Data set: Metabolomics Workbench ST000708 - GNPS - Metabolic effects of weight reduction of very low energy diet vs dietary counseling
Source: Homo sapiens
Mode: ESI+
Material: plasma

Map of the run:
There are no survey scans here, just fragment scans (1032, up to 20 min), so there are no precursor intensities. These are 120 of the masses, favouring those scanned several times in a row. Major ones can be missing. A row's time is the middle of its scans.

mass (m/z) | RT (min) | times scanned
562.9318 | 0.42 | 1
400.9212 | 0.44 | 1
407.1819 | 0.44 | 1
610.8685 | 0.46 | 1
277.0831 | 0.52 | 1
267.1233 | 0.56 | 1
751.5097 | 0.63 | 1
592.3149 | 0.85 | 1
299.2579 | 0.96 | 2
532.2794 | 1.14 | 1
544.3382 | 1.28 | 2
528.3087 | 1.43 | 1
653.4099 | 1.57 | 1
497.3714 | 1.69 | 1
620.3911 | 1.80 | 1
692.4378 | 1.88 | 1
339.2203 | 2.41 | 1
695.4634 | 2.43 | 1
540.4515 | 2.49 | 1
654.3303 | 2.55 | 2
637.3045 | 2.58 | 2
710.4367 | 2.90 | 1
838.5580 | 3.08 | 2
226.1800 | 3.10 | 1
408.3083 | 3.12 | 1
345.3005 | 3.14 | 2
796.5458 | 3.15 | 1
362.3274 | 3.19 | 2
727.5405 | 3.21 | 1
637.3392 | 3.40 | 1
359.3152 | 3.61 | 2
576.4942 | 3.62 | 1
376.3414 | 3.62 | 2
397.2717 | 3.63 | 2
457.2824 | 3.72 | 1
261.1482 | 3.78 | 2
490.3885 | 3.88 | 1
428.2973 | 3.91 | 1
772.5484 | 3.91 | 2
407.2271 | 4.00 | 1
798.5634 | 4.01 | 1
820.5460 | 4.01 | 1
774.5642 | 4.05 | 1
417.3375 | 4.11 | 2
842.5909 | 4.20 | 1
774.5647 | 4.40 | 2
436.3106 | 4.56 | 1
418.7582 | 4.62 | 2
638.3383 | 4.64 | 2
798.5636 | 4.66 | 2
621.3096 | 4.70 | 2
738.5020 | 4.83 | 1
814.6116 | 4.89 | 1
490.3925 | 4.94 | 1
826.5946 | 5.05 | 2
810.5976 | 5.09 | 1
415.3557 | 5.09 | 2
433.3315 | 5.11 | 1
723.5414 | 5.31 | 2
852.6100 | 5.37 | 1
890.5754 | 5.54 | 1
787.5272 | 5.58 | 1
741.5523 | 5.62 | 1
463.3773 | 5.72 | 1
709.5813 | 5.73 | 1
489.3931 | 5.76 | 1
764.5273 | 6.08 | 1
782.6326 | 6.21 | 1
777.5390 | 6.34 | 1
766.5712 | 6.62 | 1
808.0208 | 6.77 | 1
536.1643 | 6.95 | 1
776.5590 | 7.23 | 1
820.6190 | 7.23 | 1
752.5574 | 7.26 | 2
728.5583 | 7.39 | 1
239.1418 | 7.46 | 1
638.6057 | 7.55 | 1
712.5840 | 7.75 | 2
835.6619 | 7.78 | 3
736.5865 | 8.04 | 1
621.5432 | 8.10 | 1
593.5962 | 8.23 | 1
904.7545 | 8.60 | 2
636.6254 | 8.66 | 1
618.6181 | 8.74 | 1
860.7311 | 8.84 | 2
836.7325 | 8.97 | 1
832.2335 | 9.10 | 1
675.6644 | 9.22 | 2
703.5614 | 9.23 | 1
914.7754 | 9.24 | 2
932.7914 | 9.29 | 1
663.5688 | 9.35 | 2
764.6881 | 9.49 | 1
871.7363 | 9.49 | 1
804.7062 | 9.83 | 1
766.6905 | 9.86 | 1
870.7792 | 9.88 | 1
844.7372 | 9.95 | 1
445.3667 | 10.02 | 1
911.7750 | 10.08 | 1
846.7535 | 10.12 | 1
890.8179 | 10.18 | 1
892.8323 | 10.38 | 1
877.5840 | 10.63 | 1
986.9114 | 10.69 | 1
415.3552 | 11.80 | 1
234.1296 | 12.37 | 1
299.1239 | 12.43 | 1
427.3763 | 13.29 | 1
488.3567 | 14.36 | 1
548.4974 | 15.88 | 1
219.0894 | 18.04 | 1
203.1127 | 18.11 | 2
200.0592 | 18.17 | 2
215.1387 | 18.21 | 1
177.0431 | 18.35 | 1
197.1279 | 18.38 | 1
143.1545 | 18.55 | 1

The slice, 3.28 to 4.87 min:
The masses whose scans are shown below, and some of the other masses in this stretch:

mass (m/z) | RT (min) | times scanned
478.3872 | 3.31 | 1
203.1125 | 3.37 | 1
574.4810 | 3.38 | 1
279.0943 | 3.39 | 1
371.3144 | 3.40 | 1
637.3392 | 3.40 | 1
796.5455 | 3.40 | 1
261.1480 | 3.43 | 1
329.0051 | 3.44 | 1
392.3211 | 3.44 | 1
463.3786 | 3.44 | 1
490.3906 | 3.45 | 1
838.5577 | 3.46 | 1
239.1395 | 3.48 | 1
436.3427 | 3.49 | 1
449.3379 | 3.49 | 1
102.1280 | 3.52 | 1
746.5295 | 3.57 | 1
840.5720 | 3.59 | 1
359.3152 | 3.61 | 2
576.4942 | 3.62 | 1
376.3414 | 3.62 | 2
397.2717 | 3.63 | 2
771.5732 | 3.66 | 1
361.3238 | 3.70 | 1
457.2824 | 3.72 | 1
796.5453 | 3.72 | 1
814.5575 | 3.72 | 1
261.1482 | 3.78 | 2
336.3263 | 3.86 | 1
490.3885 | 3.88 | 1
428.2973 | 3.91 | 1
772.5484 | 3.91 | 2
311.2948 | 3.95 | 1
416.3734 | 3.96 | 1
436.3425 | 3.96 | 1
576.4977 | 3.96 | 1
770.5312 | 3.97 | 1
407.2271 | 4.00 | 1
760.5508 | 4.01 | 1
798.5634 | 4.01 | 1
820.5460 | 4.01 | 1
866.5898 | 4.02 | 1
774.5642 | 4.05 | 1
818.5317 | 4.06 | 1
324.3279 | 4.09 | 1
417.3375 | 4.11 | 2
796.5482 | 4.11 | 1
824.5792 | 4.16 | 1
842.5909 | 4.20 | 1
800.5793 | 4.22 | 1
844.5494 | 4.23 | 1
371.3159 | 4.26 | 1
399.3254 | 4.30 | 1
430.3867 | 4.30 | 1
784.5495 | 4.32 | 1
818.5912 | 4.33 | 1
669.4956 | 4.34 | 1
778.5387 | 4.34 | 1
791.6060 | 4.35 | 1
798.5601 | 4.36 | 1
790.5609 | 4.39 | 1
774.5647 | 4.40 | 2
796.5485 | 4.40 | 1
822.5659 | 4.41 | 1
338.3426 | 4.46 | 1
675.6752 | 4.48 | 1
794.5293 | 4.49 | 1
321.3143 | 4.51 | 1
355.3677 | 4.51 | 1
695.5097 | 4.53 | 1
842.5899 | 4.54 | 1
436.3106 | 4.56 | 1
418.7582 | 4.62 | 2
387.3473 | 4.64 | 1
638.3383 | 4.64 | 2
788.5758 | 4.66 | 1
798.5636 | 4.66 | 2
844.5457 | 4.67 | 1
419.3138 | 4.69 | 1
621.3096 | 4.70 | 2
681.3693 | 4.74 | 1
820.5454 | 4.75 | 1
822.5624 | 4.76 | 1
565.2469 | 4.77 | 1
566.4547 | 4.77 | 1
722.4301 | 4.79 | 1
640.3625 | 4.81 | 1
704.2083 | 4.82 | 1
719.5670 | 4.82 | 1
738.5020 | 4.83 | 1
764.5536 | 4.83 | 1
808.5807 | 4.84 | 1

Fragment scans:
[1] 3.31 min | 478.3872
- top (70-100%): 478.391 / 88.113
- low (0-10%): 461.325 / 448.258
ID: Ion formula probably C29H52NO4+. This spectrum alone may not be enough to confirm it.
Assigned peaks: 478.391 = C29H52NO4+ precursor; 88.113 = C5H14N+

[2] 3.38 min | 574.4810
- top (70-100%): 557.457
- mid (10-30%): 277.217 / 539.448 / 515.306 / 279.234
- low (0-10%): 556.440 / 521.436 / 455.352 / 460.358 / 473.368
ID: Mass differences fit NH3 to 557.457. Ranked ion formulas (unconfirmed): C36H64NO4+ 0.89. Top candidate: [M+NH4]+ of C36H60O4. Assuming C36H64NO4+: fragments: 557.457 C36H61O4+, 539.448 C36H59O3+, 521.436 C36H57O2+, 277.217 C18H29O2+. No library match.

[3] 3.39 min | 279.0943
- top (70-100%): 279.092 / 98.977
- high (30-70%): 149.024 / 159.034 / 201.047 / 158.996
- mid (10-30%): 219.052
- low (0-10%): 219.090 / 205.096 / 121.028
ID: Composition C18H16OP+; not identified further. Some main peaks are unassigned, so the spectrum may be mixed.

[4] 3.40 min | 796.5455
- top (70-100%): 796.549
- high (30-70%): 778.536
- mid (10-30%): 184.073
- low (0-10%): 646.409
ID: C44H79NO9P+; most likely C44H78NO9P as [M+H]+. No structure assigned.
Assigned peaks: 796.549 = C44H79NO9P+ precursor; 778.536 = C44H77NO8P+; 646.409 = C33H61NO9P+; 184.073 = C5H15NO4P+

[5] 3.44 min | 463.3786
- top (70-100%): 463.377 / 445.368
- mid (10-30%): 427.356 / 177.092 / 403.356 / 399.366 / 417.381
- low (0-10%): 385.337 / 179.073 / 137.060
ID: Mass differences fit H2O to 445.368, 2 H2O to 427.356, C2H4O2 to 403.356. Ranked ion formulas (unconfirmed): C29H51O4+ 0.90. Top candidate: [M+H]+ of C29H50O4. Assuming C29H51O4+: fragments: 445.368 C29H49O3+, 427.356 C29H47O2+, 403.356 C27H47O2+, 177.092 C11H13O2+, 137.060 C8H9O2+. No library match.

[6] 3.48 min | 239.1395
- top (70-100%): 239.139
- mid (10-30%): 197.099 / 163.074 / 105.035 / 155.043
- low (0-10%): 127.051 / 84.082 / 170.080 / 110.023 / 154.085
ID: Low-mass fragments fit 110.023 C5H4NO2+. No confident formula. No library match.

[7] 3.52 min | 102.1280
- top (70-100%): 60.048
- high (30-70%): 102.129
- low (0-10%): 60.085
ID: Ion formula probably C6H16N+. Some main peaks are unassigned, so the spectrum may be mixed.

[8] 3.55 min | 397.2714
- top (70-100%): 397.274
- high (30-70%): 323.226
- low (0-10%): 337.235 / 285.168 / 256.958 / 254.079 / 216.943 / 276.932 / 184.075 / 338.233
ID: Composition C21H42KO4+; not identified further. Another ion of the same compound would help confirm this.

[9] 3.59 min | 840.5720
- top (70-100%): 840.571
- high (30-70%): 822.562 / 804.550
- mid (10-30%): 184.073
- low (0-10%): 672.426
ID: Mass differences fit H2O to 822.562, 2 H2O to 804.550. No confident formula. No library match.

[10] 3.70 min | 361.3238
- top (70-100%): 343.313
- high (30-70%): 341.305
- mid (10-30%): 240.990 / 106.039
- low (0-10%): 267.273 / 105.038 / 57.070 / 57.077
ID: Ion formula probably C21H43O4+. What was isolated is the M+2 isotope of that ion.

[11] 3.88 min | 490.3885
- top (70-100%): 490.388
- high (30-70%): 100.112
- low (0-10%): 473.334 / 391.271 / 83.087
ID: Ion formula probably C30H52NO4+. Likely class: Steroids and steroid derivatives.
Assigned peaks: 490.388 = C30H52NO4+ precursor; 391.271 = C23H37NO4+•; 100.112 = C6H14N+

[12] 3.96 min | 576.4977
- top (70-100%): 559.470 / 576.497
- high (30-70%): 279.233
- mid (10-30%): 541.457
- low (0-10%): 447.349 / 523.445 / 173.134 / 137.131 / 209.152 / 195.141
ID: C36H66NO4+; most likely C36H62O4 as [M+NH4]+. No structure assigned. Likely class: Fatty Acyls.
Assigned peaks: 576.497 = C36H66NO4+ precursor; 559.470 = C36H63O4+; 447.349 = C28H47O4+; 279.233 = C18H31O2+

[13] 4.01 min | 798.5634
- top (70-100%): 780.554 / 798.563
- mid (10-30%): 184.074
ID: C44H81NO9P+; most likely C44H80NO9P as [M+H]+. No structure assigned. Likely class: Glycerophospholipids.
Assigned peaks: 798.563 = C44H81NO9P+ precursor; 780.554 = C44H79NO8P+; 184.074 = C5H15NO4P+

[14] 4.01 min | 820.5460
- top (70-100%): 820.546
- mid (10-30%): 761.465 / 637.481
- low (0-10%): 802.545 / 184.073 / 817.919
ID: Comes out with scan 13, and the two masses fit one molecule, C44H80NO9P, as [M+H]+ there and [M+Na]+ here. That would make the ion C44H80NNaO9P+.

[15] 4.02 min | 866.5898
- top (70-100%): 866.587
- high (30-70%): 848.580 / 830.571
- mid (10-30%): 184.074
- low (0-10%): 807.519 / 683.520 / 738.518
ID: A weak lead: PC 40:6;O2, C48H84NO10P, [M+H]+.
Assigned peaks: 866.587 = C48H85NO10P+ precursor; 848.580 = C48H83NO9P+; 830.571 = C48H81NO8P+; 807.519 = C45H76O10P+; 184.074 = C5H15NO4P+

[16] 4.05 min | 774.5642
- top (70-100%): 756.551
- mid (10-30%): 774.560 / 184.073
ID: Probably PC 34:2;O, C42H80NO9P, as [M+H]+.
Assigned peaks: 774.560 = C42H81NO9P+ precursor; 756.551 = C42H79NO8P+; 184.073 = C5H15NO4P+

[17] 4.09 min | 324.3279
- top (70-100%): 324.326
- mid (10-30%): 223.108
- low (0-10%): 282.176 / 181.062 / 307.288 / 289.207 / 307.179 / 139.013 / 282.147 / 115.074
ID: No confident formula. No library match.

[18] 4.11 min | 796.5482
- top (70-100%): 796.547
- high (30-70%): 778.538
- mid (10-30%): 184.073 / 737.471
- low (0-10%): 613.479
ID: Elutes with scan 16, and the two masses fit one molecule, C42H80NO9P, as [M+H]+ there and [M+Na]+ here. A weak lead: PC 34:2;O, C42H80NO9P, [M+Na]+. Another ion of the same compound would help confirm this.
Assigned peaks: 796.547 = C42H80NNaO9P+ precursor; 778.538 = C42H78NNaO8P+; 737.471 = C39H71NaO9P+

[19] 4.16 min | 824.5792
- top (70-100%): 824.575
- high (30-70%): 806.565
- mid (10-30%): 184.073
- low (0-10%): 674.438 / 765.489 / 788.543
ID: Ion formula probably C46H83NO9P+.
Assigned peaks: 824.575 = C46H83NO9P+ precursor; 806.565 = C46H81NO8P+; 674.438 = C35H65NO9P+; 184.073 = C5H15NO4P+

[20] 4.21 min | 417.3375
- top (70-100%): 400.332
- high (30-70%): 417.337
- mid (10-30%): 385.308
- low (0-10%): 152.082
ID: Ranked ion formulas (unconfirmed): C27H45O3+ 0.41. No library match.

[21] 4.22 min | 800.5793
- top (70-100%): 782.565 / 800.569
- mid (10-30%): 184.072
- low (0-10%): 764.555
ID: Ion formula probably C44H83NO9P+. Likely class: Glycerophospholipids.
Assigned peaks: 782.565 = C44H81NO8P+; 764.555 = C44H79NO7P+; 184.072 = C5H15NO4P+

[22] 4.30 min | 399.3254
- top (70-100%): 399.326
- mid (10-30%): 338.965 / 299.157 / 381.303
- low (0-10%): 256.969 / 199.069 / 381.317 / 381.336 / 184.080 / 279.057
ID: Ion formula probably C27H43O2+.

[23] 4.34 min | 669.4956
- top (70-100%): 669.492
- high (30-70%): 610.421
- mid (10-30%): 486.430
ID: C35H71N2NaO6P+; most likely C35H71N2O6P as [M+Na]+. No structure assigned. Likely class: Sphingolipids.
Assigned peaks: 669.492 = C35H71N2NaO6P+ precursor; 610.421 = C32H62NNaO6P+

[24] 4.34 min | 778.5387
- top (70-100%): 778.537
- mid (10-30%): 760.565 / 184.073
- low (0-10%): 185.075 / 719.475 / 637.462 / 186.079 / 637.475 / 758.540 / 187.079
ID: Ion formula probably C44H77NO8P+.

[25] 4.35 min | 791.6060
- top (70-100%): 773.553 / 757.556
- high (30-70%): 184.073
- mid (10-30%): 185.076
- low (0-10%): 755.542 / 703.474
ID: Ion formula probably C46H84N2O6P+.

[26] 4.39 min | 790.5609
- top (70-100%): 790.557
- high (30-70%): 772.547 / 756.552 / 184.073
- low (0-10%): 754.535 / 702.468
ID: Ion formula probably C42H81NO10P+.
Assigned peaks: 790.557 = C42H81NO10P+ precursor; 772.547 = C42H79NO9P+; 754.535 = C42H77NO8P+; 702.468 = C37H69NO9P+; 184.073 = C5H15NO4P+

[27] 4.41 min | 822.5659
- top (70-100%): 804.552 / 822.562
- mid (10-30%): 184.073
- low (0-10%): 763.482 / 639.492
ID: Probably PC 38:6;O, C46H80NO9P, as [M+H]+.
Assigned peaks: 822.562 = C46H81NO9P+ precursor; 804.552 = C46H79NO8P+; 184.073 = C5H15NO4P+

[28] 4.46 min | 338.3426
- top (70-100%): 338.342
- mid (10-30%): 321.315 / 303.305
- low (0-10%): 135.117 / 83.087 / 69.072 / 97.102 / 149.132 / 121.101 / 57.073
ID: Composition C22H44NO+; not identified further. Likely class: Fatty Acyls.
Assigned peaks: 338.342 = C22H44NO+ precursor; 321.315 = C22H41O+; 303.305 = C22H39+; 149.132 = C11H17+; 135.117 = C10H15+; 121.101 = C9H13+; 97.102 = C7H13+

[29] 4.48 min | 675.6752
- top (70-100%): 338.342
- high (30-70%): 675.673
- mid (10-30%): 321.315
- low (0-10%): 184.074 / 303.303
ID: Composition C44H87N2O2+; not identified further. Likely class: Fatty Acyls.
Assigned peaks: 675.673 = C44H87N2O2+ precursor; 338.342 = C22H44NO+; 321.315 = C22H41O+; 303.303 = C22H39+

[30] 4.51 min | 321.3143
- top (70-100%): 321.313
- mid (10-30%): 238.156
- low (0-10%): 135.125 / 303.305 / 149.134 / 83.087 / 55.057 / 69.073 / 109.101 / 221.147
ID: Mass differences fit H2O to 303.305. Low-mass fragments fit 109.101 C8H13+. No confident formula. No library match.

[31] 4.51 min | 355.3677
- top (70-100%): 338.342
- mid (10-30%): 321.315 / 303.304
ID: Composition C22H47N2O+; not identified further.
Assigned peaks: 338.342 = C22H44NO+

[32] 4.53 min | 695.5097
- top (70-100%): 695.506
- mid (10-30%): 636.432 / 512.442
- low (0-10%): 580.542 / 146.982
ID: Composition C37H73N2NaO6P+; not identified further.

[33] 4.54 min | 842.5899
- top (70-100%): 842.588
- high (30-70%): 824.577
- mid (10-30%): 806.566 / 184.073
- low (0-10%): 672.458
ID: Mass differences fit H2O to 824.577, 2 H2O to 806.566. No confident formula. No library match.

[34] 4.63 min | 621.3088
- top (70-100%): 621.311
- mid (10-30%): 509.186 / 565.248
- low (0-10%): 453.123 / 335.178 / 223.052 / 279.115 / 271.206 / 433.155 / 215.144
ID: C33H51O7P2+; most likely C33H50O7P2 as [M+H]+. No structure assigned. Likely class: Benzene and substituted derivatives.
Assigned peaks: 621.311 = C33H51O7P2+ precursor; 565.248 = C29H43O7P2+; 509.186 = C25H35O7P2+; 453.123 = C21H27O7P2+; 433.155 = C19H31O7P2+; 271.206 = C19H27O+; 223.052 = C11H12O3P+; 215.144 = C15H19O+

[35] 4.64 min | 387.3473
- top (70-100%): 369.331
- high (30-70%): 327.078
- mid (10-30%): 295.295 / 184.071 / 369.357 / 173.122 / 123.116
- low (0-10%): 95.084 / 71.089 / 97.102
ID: Ion formula probably C23H47O4+.

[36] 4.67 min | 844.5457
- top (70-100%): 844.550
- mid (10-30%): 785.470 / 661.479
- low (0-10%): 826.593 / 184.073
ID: Probably PC 38:6;O, C46H80NO9P, as [M+Na]+.
Assigned peaks: 844.550 = C46H80NNaO9P+ precursor; 785.470 = C43H71NaO9P+

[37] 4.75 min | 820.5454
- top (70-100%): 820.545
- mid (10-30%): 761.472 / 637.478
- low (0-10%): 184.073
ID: C44H80NNaO9P+; most likely C44H80NO9P as [M+Na]+. No structure assigned. Likely class: Glycerophospholipids.
Assigned peaks: 820.545 = C44H80NNaO9P+ precursor; 761.472 = C41H71NaO9P+

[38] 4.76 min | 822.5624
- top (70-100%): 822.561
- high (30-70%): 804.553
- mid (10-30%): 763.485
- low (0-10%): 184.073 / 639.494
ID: Probably PC 38:6;O, C46H80NO9P, as [M+H]+.
Assigned peaks: 822.561 = C46H81NO9P+ precursor; 804.553 = C46H79NO8P+; 763.485 = C43H72O9P+; 184.073 = C5H15NO4P+

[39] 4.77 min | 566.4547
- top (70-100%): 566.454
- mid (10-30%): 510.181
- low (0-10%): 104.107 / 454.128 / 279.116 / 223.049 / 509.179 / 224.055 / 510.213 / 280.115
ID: Ion formula probably C30H65NO6P+.

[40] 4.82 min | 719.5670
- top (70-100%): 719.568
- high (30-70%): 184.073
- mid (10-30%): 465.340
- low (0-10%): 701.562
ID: C39H80N2O7P+; most likely C39H79N2O7P as [M+H]+. No structure assigned.
Assigned peaks: 719.568 = C39H80N2O7P+ precursor; 701.562 = C39H78N2O6P+; 184.073 = C5H15NO4P+

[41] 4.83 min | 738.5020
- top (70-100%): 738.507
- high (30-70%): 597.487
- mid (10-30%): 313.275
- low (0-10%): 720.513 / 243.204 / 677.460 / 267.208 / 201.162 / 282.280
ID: Lipid: PE 36:5 (C41H72NO8P, [M+H]+).
Assigned peaks: 738.507 = C41H73NO8P+ precursor; 597.487 = C39H65O4+; 313.275 = C19H37O3+

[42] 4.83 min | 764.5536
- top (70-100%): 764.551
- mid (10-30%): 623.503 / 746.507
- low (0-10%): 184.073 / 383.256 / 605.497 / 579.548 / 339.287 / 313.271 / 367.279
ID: Lipid: PC O-36:6 (C44H78NO7P, [M+H]+).
Assigned peaks: 764.551 = C44H79NO7P+ precursor; 605.497 = C41H65O3+; 579.548 = C41H71O+; 339.287 = C21H39O3+; 184.073 = C5H15NO4P+

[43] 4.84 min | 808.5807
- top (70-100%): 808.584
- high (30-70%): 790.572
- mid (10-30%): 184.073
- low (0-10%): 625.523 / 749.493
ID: C46H83NO8P+; most likely C46H82NO8P as [M+H]+. No structure assigned. Likely class: Glycerophospholipids.
Assigned peaks: 808.584 = C46H83NO8P+ precursor; 790.572 = C46H81NO7P+; 184.073 = C5H15NO4P+

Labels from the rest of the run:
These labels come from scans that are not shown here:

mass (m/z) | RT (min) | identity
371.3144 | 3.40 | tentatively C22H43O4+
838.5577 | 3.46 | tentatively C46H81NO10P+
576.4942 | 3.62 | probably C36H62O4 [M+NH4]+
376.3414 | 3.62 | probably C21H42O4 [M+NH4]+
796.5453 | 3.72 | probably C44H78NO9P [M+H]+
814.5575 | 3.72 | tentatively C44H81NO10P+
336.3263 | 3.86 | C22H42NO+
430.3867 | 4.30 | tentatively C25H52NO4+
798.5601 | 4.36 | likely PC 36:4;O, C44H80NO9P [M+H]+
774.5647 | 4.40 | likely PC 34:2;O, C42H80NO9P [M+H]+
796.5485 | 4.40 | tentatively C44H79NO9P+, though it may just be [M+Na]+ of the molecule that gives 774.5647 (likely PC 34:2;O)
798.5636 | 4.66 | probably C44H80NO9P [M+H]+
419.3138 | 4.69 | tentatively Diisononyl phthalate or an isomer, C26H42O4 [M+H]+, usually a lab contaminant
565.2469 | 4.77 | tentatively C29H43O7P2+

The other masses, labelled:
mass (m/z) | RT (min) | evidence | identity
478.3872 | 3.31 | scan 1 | tentatively C29H52NO4+
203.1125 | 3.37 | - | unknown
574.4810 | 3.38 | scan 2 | unknown
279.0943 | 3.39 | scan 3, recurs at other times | probably C18H16OP+ (the spectrum may be mixed) (perhaps background, or a peak's tail)
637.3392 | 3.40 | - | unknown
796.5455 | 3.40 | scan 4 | probably C44H78NO9P [M+H]+
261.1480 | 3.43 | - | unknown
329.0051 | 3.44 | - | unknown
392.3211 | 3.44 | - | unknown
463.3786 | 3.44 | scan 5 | unknown
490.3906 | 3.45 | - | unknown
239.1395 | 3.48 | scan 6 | unknown
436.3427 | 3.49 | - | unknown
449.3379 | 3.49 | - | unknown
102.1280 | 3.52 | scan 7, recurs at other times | tentatively C6H16N+ (the spectrum may be mixed) (perhaps background, or a peak's tail)
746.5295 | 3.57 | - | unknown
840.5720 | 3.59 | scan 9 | unknown
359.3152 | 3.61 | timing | probably [M+H]+ of the molecule that gives 376.3414 (C21H42O4)
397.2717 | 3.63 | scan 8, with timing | probably [M+K]+ of the molecule that gives 376.3414 (C21H42O4)
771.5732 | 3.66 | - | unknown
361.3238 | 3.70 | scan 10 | perhaps an isotope peak of C21H43O4+
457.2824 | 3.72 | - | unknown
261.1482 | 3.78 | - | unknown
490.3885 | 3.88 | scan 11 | tentatively C30H52NO4+
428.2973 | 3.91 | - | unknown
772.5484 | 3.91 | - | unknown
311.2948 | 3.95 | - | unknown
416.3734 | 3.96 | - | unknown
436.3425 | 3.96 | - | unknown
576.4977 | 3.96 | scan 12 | probably C36H62O4 [M+NH4]+
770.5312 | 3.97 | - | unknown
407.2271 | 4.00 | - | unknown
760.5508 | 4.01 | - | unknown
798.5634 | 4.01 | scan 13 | probably C44H80NO9P [M+H]+
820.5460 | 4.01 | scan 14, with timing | probably [M+Na]+ of the molecule that gives 798.5634 (C44H80NO9P)
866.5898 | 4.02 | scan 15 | tentatively PC 40:6;O2, C48H84NO10P [M+H]+
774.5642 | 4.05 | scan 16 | likely PC 34:2;O, C42H80NO9P [M+H]+
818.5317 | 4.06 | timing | probably [M+2Na-H]+ of the molecule that gives 774.5642 (likely PC 34:2;O)
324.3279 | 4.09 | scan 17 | unknown
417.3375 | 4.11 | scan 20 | unknown
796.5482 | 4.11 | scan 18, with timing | probably [M+Na]+ of the molecule that gives 774.5642 (likely PC 34:2;O)
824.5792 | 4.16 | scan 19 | tentatively C46H83NO9P+
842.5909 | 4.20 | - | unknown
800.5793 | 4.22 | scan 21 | tentatively C44H83NO9P+
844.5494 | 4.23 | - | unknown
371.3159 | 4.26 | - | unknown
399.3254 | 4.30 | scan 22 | tentatively C27H43O2+
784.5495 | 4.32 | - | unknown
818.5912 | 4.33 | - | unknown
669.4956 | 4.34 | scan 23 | probably C35H71N2O6P [M+Na]+
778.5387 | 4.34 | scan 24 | tentatively C44H77NO8P+
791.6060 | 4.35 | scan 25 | tentatively C46H84N2O6P+
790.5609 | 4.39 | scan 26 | tentatively C42H81NO10P+
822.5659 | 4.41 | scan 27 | likely PC 38:6;O, C46H80NO9P [M+H]+
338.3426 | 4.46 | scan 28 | C22H44NO+
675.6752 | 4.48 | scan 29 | C44H87N2O2+
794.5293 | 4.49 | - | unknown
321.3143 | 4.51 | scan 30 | unknown
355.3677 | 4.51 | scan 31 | C22H47N2O+
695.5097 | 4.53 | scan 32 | probably C37H73N2NaO6P+
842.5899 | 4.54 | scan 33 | unknown
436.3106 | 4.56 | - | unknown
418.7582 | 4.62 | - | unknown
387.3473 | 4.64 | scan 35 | tentatively C23H47O4+
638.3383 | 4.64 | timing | probably [M+NH4]+ of the molecule that gives 621.3096 (C33H50O7P2)
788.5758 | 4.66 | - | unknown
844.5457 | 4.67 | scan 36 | likely PC 38:6;O, C46H80NO9P [M+Na]+
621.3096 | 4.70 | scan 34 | probably C33H50O7P2 [M+H]+
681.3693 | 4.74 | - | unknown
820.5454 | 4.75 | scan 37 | probably C44H80NO9P [M+Na]+
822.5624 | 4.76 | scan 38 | likely PC 38:6;O, C46H80NO9P [M+H]+
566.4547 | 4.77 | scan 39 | tentatively C30H65NO6P+
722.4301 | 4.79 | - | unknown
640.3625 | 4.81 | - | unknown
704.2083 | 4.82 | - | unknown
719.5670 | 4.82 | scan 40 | probably C39H79N2O7P [M+H]+
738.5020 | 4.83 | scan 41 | PE 36:5, C41H72NO8P [M+H]+
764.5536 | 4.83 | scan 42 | PC O-36:6, C44H78NO7P [M+H]+
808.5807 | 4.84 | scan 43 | probably C46H82NO8P [M+H]+

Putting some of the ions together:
- At 3.62 min, 3 masses probably come from one molecule, C21H42O4: 376.3414 [M+NH4]+, 359.3152 [M+H]+ and 397.2717 [M+K]+.
- At 4.01 min, 2 masses probably come from one molecule, C44H80NO9P: 798.5634 [M+H]+ and 820.5460 [M+Na]+.
- At 4.05 min, 3 masses probably come from one molecule, likely PC 34:2;O (C42H80NO9P): 774.5642 [M+H]+, 796.5482 [M+Na]+ and 818.5317 [M+2Na-H]+.
- At 4.70 min, 2 masses probably come from one molecule, C33H50O7P2: 621.3096 [M+H]+ and 638.3383 [M+NH4]+.